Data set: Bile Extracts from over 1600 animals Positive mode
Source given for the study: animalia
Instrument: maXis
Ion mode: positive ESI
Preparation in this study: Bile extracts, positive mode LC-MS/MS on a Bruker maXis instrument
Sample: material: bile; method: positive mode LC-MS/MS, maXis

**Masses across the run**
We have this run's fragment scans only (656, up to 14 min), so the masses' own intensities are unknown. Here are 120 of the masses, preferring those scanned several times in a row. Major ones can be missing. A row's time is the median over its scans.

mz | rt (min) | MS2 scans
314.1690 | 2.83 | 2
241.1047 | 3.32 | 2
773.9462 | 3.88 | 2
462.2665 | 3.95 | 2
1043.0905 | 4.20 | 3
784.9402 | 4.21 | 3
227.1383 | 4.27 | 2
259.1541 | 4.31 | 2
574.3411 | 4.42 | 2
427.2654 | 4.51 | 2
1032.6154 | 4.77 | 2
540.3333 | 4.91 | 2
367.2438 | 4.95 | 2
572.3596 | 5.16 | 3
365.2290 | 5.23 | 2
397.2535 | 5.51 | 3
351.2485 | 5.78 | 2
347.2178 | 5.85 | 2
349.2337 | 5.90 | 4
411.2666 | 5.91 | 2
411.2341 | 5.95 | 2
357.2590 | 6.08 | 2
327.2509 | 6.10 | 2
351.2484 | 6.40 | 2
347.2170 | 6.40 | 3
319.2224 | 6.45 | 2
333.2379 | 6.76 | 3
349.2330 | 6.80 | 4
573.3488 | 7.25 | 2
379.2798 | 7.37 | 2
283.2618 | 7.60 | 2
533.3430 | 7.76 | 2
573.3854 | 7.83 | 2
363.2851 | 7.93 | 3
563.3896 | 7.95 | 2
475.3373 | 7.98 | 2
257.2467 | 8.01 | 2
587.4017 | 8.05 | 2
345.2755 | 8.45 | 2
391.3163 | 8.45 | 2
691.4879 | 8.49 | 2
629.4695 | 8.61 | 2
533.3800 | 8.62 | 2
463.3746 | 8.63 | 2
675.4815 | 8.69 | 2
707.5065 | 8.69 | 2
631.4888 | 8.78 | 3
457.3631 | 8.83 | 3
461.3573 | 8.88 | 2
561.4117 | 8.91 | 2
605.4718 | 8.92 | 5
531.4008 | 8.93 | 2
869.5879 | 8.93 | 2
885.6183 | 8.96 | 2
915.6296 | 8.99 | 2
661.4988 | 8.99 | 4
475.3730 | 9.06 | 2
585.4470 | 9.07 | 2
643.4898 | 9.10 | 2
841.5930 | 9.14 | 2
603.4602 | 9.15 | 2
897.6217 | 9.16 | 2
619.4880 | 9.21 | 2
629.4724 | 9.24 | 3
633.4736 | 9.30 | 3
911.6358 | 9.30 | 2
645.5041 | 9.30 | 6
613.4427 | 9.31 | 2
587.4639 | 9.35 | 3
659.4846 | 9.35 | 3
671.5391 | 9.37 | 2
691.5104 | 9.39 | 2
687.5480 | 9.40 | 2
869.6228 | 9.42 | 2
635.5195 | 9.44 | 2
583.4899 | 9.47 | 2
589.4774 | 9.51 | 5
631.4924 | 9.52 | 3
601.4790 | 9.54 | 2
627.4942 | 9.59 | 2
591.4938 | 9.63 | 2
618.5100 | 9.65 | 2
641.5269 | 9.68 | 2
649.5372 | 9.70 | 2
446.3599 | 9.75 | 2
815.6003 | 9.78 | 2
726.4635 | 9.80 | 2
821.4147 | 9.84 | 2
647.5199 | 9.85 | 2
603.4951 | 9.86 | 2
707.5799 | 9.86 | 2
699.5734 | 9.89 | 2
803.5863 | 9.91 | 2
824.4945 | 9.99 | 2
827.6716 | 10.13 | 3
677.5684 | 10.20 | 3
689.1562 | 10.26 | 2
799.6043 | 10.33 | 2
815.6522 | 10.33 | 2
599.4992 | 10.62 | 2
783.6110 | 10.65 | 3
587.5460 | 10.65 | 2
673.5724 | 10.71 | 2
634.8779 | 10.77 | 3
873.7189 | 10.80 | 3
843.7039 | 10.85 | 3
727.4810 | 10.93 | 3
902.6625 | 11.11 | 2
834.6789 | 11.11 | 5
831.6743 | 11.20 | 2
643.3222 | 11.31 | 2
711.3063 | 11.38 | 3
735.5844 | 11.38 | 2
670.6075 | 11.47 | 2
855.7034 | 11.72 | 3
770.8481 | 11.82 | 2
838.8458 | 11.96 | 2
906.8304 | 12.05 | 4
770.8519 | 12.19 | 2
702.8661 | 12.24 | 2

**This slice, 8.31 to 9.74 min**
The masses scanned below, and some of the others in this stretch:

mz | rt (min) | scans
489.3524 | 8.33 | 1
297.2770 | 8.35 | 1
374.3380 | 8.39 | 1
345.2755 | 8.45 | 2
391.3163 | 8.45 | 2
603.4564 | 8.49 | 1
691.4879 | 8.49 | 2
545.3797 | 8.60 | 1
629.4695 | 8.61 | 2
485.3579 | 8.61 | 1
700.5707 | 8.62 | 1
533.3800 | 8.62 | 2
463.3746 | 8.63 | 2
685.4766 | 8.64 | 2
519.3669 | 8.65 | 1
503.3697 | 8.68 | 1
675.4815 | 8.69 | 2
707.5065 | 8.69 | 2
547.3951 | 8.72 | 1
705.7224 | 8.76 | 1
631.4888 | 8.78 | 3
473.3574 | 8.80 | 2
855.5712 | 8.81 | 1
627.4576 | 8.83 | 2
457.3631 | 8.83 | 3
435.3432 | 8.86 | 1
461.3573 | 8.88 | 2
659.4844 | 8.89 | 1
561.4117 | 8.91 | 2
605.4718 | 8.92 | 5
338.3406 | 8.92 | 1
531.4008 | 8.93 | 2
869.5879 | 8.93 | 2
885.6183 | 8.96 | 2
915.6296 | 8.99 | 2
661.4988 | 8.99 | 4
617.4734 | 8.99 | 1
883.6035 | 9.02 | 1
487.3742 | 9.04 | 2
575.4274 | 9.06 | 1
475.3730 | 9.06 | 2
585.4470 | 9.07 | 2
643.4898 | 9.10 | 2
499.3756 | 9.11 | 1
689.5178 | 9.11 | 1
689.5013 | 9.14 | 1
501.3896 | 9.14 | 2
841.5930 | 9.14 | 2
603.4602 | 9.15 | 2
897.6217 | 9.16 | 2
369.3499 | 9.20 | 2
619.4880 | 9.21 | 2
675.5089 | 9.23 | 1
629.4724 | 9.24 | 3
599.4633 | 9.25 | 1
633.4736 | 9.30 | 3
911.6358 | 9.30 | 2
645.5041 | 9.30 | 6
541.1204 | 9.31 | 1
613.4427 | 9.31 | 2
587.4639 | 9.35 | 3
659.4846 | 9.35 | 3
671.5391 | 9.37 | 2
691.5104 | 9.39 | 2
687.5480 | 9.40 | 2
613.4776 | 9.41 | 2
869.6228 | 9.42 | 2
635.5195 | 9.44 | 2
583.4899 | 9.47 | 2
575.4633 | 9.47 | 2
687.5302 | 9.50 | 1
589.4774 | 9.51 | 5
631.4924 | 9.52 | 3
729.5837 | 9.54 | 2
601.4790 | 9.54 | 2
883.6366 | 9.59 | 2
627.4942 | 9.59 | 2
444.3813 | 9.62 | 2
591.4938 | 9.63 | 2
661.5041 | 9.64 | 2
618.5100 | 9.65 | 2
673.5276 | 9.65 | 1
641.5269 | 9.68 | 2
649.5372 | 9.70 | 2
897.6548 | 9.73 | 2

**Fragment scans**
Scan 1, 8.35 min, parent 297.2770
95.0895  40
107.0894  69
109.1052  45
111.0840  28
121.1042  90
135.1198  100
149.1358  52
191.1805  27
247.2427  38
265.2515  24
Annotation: Ion formula probably C19H37O2+. A better scan would help confirm this. Much of the strong signal is not assigned to this ion.

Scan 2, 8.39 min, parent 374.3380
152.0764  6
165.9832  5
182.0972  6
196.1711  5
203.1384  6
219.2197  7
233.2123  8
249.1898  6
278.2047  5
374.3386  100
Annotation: Ion formula probably C23H45NNaO+. Another ion of the same compound would help confirm this.

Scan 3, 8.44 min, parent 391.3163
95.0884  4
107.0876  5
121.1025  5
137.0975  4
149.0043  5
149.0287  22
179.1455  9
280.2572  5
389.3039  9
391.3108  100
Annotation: Small ions: 137.0975 C9H13O+, 121.1025 C9H13+.

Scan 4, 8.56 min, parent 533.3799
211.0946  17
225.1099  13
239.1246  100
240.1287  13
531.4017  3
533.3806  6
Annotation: Formula candidates: C27H53N2O8+ 0.10.

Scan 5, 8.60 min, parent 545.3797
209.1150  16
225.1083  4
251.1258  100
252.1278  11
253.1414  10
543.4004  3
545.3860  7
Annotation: Formula candidates: C28H53N2O8+ 0.09.

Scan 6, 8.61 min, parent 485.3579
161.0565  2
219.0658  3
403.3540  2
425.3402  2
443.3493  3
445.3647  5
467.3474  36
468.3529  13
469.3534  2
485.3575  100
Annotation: Ion formula probably C31H49O4+. A better scan would help confirm this. (p = 0.76).
Peaks:
  219.0658 C12H11O4+
  403.3540 C27H47O2+ (C4H2O2 lost)
  425.3402 C29H45O2+ (C2H4O2 lost)
  443.3493 C29H47O3+ (C2H2O lost)
  467.3474 C31H47O3+ (H2O lost)
  485.3575 precursor

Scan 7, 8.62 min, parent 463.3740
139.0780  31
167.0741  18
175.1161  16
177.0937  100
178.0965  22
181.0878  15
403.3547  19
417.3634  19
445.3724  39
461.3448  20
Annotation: Neutral losses: C2H4O2 to 403.3547.

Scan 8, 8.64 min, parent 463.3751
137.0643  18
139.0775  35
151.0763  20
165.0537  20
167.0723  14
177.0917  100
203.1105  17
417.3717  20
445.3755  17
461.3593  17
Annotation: Ion formula probably C29H51O4+. A better scan would help confirm this. (p = 0.73).
Ranked candidates for C29H50O4 [M+H]+:
  Alpha-Tocospiro A, CC(=O)C1(O)C(C)=C(C)C(=O)C12CCC(C)(CCCC(C)CCCC(C)CCCC(C)C)O2: 0.21
  CC(=O)C12OC(C)(CCCC(C)CCCC(C)CCCC(C)C)CCC1(O)C(=O)C(C)=C2C: 0.08
  other: 0.71
Peaks:
  151.0763 C9H11O2+
  165.0537 C9H9O3+
  177.0917 C11H13O2+
  417.3717 C28H49O2+ (CH2O2 lost)

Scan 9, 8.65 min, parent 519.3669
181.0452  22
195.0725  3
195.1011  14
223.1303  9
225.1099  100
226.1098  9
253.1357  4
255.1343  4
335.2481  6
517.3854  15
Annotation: Ion C29H52NaO6+, likely [M+Na]+ of C29H52O6; structure open. A better scan would help confirm this. (p = 0.70).
Peaks:
  181.0452 C7H10NaO4+

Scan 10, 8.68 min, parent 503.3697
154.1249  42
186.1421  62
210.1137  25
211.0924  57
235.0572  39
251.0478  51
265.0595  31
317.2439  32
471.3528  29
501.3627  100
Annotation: Not annotated.

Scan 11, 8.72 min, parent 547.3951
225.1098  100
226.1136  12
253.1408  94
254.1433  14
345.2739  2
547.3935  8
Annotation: Formula candidates: C28H55N2O8+ 0.13.

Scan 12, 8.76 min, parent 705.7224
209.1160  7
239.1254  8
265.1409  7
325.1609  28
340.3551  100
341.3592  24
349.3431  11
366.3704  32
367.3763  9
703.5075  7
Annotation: Formula candidates: C46H93N2O2+ 0.15.

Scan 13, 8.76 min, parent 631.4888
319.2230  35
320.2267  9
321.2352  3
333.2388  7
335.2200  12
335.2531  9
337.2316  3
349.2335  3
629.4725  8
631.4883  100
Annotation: Ion formula probably C39H67O6+. A better scan would help confirm this. (p = 0.76).
Peaks:
  319.2230 C20H31O3+
  333.2388 C21H33O3+
  335.2200 C20H31O4+
  349.2335 C21H33O4+
  631.4883 precursor

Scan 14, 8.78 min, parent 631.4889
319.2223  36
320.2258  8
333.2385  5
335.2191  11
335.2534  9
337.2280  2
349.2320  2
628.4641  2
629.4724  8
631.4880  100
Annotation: Ion formula probably C39H67O6+. A better scan would help confirm this.

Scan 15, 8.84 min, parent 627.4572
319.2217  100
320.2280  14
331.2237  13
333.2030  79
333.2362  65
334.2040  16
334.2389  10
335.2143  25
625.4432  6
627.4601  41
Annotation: Ion formula probably C37H64NaO6+. Another ion of the same compound would help confirm this. (p = 0.54).
Peaks:
  319.2217 C18H32NaO3+
  333.2362 C19H34NaO3+
  627.4601 precursor

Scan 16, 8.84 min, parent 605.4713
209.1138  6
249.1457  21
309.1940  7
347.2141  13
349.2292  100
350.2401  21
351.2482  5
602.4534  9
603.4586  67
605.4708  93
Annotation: Ion formula probably C35H66NaO6+. A better scan would help confirm this.

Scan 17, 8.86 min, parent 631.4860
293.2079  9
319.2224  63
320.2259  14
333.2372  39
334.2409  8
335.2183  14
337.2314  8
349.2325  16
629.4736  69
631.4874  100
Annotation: Ion formula probably C39H67O6+. A better scan would help confirm this.

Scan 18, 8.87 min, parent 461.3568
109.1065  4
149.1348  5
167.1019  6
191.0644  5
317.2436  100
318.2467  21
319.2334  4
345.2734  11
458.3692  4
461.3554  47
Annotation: Formula candidates: C24H49N2O6+ 0.14.

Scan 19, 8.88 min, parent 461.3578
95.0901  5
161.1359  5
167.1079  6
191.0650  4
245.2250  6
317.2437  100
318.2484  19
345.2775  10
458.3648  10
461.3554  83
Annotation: Formula candidates: C24H49N2O6+ 0.20.

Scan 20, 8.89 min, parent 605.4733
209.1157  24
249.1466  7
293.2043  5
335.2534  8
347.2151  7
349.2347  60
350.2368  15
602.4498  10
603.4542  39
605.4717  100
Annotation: Ion formula probably C35H66NaO6+. A better scan would help confirm this. (p = 0.73).
Peaks:
  335.2534 C19H36NaO3+
  347.2151 C19H32NaO4+
  349.2347 C19H34NaO4+
  605.4717 precursor

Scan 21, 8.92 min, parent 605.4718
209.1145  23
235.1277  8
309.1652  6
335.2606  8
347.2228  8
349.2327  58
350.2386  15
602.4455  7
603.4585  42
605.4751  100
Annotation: Ion formula probably C35H66NaO6+. A better scan would help confirm this. (p = 0.73).
Peaks:
  235.1277 C12H20NaO3+
  335.2606 C21H35O3+
  347.2228 C19H32NaO4+
  349.2327 C19H34NaO4+
  605.4751 precursor

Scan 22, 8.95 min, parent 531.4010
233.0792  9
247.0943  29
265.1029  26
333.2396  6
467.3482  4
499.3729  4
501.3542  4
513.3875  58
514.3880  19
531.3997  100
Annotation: [M+H]+ of C33H54O5; probably vitamin e succinate, Cc1c(C)c2c(c(C)c1OC(=O)CCC(=O)O)CCC(C)(CCCC(C)CCCC(C)CCCC(C)C)O2 or a near isomer. (p = 0.81).
Peaks:
  233.0792 C13H13O4+
  247.0943 C14H15O4+
  333.2396 C21H33O3+ (C12H22O2 lost)
  467.3482 C31H47O3+
  499.3729 C32H51O4+ (CH4O lost)
  501.3542 C31H49O5+ (C2H6 lost)
  513.3875 C33H53O4+ (H2O lost)
  531.3997 precursor

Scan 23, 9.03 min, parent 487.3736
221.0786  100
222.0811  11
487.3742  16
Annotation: Ion formula probably C31H51O4+. A better scan would help confirm this. (p = 0.74).
Peaks:
  221.0786 C12H13O4+
  487.3742 precursor

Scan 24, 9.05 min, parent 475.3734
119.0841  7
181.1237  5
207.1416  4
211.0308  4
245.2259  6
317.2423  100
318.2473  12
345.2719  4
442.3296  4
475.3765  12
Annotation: Ion formula probably C28H52NaO4+. Another ion of the same compound would help confirm this. (p = 0.65).
Peaks:
  181.1237 C11H17O2+
  317.2423 C19H34NaO2+ (C9H18O2 lost)
  345.2719 C21H38NaO2+ (C7H14O2 lost)
  475.3765 precursor

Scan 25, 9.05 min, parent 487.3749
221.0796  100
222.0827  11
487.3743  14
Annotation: Ion formula probably C31H51O4+. A better scan would help confirm this. (p = 0.69).
Peaks:
  221.0796 C12H13O4+
  487.3743 precursor

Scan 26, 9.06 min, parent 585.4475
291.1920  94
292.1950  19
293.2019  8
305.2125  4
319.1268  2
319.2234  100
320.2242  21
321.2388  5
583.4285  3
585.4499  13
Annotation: Ion formula probably C35H62NaO5+. Another ion of the same compound would help confirm this. (p = 0.65)

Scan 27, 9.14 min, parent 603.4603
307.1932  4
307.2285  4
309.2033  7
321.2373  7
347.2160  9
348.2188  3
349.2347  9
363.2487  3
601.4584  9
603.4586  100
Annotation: Ion formula probably C35H64NaO6+.
Peaks:
  307.1932 C18H27O4+
  307.2285 C19H31O3+
  321.2373 C18H34NaO3+
  347.2160 C19H32NaO4+
  603.4586 precursor

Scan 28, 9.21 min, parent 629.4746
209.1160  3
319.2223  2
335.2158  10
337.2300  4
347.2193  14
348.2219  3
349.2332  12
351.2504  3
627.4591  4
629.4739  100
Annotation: Ion formula probably C37H66NaO6+.
Peaks:
  319.2223 C18H32NaO3+
  335.2158 C18H32NaO4+
  629.4739 precursor

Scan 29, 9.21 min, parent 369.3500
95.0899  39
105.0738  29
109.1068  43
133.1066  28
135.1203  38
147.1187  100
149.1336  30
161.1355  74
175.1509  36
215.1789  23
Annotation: Ion formula C27H45+; adduct and structure open. Much of the strong signal is not assigned to this ion.

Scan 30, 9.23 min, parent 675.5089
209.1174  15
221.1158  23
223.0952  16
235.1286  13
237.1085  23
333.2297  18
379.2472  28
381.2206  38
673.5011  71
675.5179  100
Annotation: Ion formula probably C39H72NaO7+. A better scan would help confirm this. (p = 0.62).
Peaks:
  209.1174 C12H17O3+
  235.1286 C12H20NaO3+
  237.1085 C11H18NaO4+
  333.2297 C17H33O6+
  381.2206 C19H34NaO6+
  675.5179 precursor

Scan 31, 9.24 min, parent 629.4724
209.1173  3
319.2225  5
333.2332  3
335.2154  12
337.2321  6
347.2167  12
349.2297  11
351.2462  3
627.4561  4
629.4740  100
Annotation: Ion formula probably C37H66NaO6+.
Peaks:
  209.1173 C12H17O3+
  335.2154 C18H32NaO4+
  337.2321 C18H34NaO4+
  347.2167 C19H32NaO4+
  351.2462 C19H36NaO4+
  629.4740 precursor

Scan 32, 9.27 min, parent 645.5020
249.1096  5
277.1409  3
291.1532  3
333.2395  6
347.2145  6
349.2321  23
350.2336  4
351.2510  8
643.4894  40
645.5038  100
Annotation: Ion formula probably C38H70NaO6+. A better scan would help confirm this.

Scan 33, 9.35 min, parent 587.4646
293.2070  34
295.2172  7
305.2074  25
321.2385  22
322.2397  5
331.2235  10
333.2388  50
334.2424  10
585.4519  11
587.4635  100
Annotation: Ion C35H64NaO5+, likely [M+Na]+ of C35H64O5; structure open. (p = 0.76).
Peaks:
  293.2070 C16H30NaO3+
  331.2235 C19H32NaO3+
  587.4635 precursor

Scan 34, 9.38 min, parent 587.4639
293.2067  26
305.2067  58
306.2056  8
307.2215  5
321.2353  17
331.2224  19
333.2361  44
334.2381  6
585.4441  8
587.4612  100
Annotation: Ion C35H64NaO5+, likely [M+Na]+ of C35H64O5; structure open. (p = 0.77).
Peaks:
  293.2067 C16H30NaO3+
  305.2067 C17H30NaO3+
  307.2215 C17H32NaO3+
  331.2224 C19H32NaO3+
  333.2361 C19H34NaO3+
  587.4612 precursor

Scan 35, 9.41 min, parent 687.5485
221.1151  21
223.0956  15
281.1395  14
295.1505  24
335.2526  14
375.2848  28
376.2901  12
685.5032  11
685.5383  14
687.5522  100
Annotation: Formula candidates: C38H75N2O8+ 0.08.

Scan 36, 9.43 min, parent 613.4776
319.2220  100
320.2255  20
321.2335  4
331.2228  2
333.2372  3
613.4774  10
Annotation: Ion formula probably C37H66NaO5+. A better scan would help confirm this. (p = 0.71).
Peaks:
  319.2220 C18H32NaO3+
  613.4774 precursor

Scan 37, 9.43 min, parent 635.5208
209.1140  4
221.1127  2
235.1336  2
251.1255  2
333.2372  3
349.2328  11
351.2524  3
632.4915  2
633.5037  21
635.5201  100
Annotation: Ion formula probably C39H71O6+. Another ion of the same compound would help confirm this.

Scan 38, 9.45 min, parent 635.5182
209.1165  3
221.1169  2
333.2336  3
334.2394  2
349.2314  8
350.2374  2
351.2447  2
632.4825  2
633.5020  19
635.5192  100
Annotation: Ion formula probably C39H71O6+. Another ion of the same compound would help confirm this.

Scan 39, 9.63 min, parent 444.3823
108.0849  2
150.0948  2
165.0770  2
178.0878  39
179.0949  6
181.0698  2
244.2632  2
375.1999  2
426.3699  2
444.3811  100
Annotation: Ion formula probably C29H50NO2+. (p = 0.61).
Ranked candidates for C29H49NO2 [M+H]+:
  Cc1c(C)c2c(c(C)c1N=O)CCC(C)(CCCC(C)CCCC(C)CCCC(C)C)O2: 0.24
  other: 0.76
Peaks:
  178.0878 C10H12NO2+
  244.2632 C15H34NO+
  426.3699 C29H48NO+ (H2O lost)
  444.3811 precursor

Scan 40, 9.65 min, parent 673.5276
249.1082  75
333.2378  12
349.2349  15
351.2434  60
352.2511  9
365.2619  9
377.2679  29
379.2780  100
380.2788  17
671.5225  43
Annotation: Ion formula probably C40H74NaO6+. A better scan would help confirm this. (p = 0.56).
Peaks:
  249.1082 C12H18NaO4+
  333.2378 C19H34NaO3+
  365.2619 C20H38NaO4+
  379.2780 C21H40NaO4+

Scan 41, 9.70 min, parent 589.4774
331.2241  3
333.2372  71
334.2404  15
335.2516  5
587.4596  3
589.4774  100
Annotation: Ion C35H66NaO5+, likely [M+Na]+ of C35H66O5; structure open. (p = 0.93).
Peaks:
  331.2241 C19H32NaO3+
  333.2372 C19H34NaO3+
  335.2516 C19H36NaO3+
  589.4774 precursor

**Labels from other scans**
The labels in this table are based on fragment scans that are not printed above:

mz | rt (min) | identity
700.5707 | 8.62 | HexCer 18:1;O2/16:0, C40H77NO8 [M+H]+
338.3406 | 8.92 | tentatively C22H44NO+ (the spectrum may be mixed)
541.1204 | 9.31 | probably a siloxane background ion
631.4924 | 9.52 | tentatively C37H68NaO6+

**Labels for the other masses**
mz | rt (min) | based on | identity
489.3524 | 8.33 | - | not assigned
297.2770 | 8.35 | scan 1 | tentatively C19H37O2+ (the spectrum may be mixed)
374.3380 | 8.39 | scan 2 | tentatively C23H45NNaO+
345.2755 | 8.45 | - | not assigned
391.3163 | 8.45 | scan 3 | not assigned
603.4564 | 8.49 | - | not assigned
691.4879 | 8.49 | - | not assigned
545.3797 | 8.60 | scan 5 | not assigned
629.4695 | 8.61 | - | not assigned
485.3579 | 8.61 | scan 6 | tentatively C31H49O4+
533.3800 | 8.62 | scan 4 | not assigned
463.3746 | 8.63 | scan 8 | tentatively C29H51O4+
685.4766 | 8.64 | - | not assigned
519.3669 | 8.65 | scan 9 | probably C29H52O6 [M+Na]+
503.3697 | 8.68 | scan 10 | not assigned
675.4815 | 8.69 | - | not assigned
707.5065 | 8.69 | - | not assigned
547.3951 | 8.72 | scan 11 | not assigned
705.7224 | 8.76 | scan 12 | not assigned
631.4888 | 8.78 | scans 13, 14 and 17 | tentatively C39H67O6+
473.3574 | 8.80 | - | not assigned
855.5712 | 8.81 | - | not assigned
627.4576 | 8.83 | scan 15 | tentatively C37H64NaO6+
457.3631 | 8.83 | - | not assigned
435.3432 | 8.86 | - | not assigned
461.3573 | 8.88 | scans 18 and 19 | not assigned
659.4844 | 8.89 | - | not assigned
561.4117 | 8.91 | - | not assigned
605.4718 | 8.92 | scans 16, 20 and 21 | tentatively C35H66NaO6+
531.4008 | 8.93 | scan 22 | likely vitamin e succinate or an isomer, C33H54O5 [M+H]+
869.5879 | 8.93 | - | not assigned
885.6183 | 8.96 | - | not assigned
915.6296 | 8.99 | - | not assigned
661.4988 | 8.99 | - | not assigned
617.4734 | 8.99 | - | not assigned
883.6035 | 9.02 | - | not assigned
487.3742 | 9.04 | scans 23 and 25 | tentatively C31H51O4+
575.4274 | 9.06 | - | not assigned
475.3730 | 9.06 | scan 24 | tentatively C28H52NaO4+
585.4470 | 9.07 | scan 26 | tentatively C35H62NaO5+
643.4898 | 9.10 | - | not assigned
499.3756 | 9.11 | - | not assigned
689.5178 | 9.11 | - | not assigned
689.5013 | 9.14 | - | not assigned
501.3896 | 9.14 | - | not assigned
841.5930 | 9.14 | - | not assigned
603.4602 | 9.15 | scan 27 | tentatively C35H64NaO6+
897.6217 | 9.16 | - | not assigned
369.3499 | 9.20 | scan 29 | probably C27H45+ (the spectrum may be mixed)
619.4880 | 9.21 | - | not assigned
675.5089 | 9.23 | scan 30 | tentatively C39H72NaO7+
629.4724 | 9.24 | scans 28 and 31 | tentatively C37H66NaO6+
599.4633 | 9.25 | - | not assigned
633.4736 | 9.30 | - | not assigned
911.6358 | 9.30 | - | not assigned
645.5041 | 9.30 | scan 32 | tentatively C38H70NaO6+
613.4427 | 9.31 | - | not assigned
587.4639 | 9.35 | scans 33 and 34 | probably C35H64O5 [M+Na]+
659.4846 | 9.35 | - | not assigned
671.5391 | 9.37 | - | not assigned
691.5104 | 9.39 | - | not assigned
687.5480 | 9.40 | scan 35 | not assigned
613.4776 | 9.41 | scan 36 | tentatively C37H66NaO5+
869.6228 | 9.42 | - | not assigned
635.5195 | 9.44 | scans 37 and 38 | tentatively C39H71O6+
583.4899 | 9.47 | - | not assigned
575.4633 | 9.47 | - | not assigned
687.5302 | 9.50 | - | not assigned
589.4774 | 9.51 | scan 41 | probably C35H66O5 [M+Na]+
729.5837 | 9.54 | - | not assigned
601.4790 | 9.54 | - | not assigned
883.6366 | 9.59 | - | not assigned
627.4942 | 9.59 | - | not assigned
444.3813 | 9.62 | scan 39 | tentatively C29H50NO2+
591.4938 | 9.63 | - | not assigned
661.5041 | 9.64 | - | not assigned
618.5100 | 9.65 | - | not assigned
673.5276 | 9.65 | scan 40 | tentatively C40H74NaO6+
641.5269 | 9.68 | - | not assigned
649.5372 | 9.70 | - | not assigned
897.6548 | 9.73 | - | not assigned